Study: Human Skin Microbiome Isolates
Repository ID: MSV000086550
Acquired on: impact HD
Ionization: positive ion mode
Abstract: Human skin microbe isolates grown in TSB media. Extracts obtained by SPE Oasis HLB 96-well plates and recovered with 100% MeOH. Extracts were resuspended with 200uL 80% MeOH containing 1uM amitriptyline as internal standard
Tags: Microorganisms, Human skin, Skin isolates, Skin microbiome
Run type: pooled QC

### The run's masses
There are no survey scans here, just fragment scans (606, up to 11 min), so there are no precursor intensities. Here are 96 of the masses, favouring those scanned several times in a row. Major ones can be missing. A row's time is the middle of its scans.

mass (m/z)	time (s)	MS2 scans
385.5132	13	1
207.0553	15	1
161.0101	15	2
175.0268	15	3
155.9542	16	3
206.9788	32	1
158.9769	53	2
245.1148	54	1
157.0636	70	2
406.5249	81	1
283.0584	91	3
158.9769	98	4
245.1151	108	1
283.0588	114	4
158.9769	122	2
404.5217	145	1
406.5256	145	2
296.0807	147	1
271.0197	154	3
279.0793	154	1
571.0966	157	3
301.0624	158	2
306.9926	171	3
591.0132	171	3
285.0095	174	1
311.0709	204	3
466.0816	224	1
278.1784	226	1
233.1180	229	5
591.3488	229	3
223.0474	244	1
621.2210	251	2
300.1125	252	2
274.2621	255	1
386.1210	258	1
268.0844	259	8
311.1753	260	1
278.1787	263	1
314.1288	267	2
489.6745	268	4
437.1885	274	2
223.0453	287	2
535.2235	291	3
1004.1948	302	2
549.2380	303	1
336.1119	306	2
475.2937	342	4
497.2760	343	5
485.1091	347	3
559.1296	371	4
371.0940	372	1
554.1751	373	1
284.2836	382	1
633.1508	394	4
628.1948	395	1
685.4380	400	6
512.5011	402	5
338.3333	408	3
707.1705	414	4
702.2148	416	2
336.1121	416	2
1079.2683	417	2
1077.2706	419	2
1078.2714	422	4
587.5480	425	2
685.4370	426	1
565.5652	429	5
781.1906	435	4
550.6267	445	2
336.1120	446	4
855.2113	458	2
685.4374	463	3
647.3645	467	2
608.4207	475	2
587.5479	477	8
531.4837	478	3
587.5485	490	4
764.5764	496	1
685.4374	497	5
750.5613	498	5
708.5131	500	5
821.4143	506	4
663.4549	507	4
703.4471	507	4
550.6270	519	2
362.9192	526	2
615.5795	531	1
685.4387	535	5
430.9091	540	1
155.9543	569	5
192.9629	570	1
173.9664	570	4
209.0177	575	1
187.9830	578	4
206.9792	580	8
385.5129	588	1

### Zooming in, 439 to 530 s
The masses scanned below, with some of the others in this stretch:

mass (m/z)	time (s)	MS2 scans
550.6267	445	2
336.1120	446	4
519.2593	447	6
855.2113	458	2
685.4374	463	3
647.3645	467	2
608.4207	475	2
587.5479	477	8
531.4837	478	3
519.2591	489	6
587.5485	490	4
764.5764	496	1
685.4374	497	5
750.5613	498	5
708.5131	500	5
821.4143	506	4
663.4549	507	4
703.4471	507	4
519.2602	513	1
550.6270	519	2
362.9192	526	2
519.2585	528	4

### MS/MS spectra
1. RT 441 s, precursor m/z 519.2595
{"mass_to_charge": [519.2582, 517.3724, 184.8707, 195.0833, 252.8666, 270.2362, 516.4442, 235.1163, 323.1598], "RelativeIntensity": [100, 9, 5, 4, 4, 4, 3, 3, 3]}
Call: Best ion formula, uncertain: C27H34F3N4O3+. This scan alone may not settle the call.

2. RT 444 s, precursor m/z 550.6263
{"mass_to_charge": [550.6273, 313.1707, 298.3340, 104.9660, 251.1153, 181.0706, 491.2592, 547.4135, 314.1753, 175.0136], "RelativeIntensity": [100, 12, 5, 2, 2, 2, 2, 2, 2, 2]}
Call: Likely inorganic or metal-containing ion. This scan alone may not settle the call. Estimated probability 0.78.

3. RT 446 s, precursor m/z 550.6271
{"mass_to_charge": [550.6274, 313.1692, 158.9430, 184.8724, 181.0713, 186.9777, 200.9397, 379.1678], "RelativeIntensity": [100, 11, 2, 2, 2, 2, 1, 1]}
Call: Likely inorganic or metal-containing ion. This scan alone may not settle the call. Estimated probability 0.78.

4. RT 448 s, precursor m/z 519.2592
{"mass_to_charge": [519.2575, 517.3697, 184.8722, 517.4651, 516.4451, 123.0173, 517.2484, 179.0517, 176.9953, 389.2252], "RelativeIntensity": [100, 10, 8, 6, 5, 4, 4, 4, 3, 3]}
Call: Best ion formula, uncertain: C27H34F3N4O3+. This scan alone may not settle the call.

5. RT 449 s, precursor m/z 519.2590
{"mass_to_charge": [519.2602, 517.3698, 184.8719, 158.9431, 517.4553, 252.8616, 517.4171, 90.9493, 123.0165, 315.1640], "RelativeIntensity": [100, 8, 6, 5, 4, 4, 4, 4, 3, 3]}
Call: Best ion formula, uncertain: C27H34F3N4O3+. This scan alone may not settle the call.

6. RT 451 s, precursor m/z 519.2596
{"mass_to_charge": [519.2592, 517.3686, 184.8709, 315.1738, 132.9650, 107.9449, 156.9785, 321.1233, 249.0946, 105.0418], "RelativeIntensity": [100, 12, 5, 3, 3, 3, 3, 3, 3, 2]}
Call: Best ion formula, uncertain: C27H34F3N4O3+. This scan alone may not settle the call.

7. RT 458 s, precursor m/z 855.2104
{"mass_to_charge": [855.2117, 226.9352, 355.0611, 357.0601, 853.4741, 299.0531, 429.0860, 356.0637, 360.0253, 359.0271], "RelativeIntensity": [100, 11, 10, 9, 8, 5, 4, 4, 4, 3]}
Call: Best ion formula, uncertain: C42H40NaO18+. This scan alone may not settle the call. Estimated probability 0.87.
Peak assignments:
855.2117 precursor
357.0601 C18H13O8+
299.0531 C14H12NaO6+

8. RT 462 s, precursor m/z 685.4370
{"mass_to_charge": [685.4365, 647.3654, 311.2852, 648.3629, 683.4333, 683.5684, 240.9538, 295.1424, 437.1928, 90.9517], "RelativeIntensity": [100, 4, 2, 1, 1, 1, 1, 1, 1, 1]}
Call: The ion is C42H63NaO4P+. Another ion of the same compound would help confirm this.

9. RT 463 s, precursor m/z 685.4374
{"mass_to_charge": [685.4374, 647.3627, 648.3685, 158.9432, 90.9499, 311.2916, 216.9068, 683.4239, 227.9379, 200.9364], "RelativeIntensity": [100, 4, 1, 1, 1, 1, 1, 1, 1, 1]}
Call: Best ion formula, uncertain: C42H63NaO4P+. Another ion of the same compound would help confirm this.

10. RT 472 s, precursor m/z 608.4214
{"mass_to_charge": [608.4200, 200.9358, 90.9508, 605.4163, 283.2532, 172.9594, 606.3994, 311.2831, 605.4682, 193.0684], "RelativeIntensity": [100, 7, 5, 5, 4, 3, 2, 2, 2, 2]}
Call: Best ion formula, uncertain: C31H64NO6P2+. This scan alone may not settle the call.

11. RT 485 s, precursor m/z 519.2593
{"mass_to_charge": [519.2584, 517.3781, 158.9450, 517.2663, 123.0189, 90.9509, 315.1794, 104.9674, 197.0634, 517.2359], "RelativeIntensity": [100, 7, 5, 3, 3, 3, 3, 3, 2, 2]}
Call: Best ion formula, uncertain: C27H34F3N4O3+. This scan alone may not settle the call.

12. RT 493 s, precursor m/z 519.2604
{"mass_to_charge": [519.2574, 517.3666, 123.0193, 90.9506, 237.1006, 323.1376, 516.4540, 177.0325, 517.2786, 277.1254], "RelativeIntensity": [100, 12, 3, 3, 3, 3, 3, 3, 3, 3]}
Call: Best ion formula, uncertain: C27H34F3N4O3+. This scan alone may not settle the call.

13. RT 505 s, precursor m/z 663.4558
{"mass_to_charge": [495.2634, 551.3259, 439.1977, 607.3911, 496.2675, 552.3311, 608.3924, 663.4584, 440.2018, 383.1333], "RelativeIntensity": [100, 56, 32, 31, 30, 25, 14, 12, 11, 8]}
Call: The ion is C42H64O4P+.

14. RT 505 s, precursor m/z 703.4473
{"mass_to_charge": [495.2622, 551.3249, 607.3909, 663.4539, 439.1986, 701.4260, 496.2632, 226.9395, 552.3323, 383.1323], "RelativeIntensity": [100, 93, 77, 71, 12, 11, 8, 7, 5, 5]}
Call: Best ion formula, uncertain: C42H65NaO5P+. Estimated probability 0.87.
Peak assignments:
663.4539 C42H64O4P+ (HNaO lost)
607.3909 C38H56O4P+ (C4H9NaO lost)
551.3249 C32H49NaO4P+
495.2622 C28H41NaO4P+

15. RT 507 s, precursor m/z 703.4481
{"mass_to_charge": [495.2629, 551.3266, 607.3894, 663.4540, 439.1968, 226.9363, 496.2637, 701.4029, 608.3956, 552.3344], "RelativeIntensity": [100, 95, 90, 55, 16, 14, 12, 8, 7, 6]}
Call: Best ion formula, uncertain: C42H65NaO5P+. Estimated probability 0.87.
Peak assignments:
663.4540 C42H64O4P+ (HNaO lost)
495.2629 C28H41NaO4P+

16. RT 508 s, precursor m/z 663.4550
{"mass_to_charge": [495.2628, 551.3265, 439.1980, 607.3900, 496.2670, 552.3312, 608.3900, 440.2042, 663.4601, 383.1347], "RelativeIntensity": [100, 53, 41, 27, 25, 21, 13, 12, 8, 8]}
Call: The ion is C42H64O4P+. This scan alone may not settle the call.

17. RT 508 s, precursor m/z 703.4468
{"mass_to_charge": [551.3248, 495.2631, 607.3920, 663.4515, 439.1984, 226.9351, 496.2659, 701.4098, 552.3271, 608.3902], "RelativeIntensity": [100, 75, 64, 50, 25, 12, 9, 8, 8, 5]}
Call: Best ion formula, uncertain: C42H65NaO5P+. Estimated probability 0.87.
Peak assignments:
607.3920 C38H56O4P+ (C4H9NaO lost)
551.3248 C32H49NaO4P+
495.2631 C28H41NaO4P+

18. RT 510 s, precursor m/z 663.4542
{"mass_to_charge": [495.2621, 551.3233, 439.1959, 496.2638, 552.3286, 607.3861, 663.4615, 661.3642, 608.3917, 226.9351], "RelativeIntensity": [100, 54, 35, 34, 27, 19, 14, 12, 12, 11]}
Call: The ion is C42H64O4P+. This scan alone may not settle the call.

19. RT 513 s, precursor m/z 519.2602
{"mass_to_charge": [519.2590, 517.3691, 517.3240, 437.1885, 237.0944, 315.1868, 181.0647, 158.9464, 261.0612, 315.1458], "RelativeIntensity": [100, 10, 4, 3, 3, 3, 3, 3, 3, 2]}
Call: Best ion formula, uncertain: C27H34F3N4O3+. This scan alone may not settle the call.

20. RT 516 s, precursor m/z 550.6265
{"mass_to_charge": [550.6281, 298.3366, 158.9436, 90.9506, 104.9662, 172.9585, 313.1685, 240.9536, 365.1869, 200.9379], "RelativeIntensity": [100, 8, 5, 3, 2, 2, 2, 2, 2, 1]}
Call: Likely inorganic or metal-containing ion. This scan alone may not settle the call. Estimated probability 0.78.

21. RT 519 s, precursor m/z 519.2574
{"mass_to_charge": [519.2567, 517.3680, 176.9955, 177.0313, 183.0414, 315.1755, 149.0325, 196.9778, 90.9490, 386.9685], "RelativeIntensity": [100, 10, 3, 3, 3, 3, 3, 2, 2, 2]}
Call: Best ion formula, uncertain: C27H34F3N4O3+. This scan alone may not settle the call.

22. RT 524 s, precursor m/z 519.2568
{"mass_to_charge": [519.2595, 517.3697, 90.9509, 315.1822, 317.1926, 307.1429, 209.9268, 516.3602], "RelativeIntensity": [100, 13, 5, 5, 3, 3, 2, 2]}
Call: The ion is C27H34F3N4O3+. This scan alone may not settle the call.

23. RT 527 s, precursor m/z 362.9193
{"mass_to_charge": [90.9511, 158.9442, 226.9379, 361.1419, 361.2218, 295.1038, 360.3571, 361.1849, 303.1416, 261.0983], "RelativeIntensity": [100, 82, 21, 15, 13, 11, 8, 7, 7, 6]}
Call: Likely inorganic or metal-containing ion. Estimated probability 0.80.

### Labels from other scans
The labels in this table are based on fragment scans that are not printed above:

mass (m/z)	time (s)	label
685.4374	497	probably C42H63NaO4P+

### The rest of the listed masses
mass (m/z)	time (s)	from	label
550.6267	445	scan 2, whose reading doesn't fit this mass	unknown
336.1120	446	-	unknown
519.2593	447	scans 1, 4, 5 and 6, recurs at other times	tentatively C27H34F3N4O3+ (perhaps background, or a peak's tail)
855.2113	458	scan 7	tentatively C42H40NaO18+
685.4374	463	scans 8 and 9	probably C42H63NaO4P+
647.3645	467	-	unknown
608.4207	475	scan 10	tentatively C31H64NO6P2+
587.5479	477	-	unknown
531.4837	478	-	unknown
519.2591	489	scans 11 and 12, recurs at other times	tentatively C27H34F3N4O3+ (perhaps background, or a peak's tail)
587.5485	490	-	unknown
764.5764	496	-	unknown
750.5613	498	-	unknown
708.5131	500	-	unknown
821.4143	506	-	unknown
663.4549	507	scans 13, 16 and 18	probably C42H64O4P+
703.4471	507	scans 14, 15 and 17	tentatively C42H65NaO5P+
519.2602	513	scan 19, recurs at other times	tentatively C27H34F3N4O3+ (perhaps background, or a peak's tail)
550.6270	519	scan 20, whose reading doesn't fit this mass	unknown
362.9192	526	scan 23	probably an inorganic or metal-containing ion
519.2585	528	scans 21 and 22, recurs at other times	tentatively C27H34F3N4O3+ (perhaps background, or a peak's tail)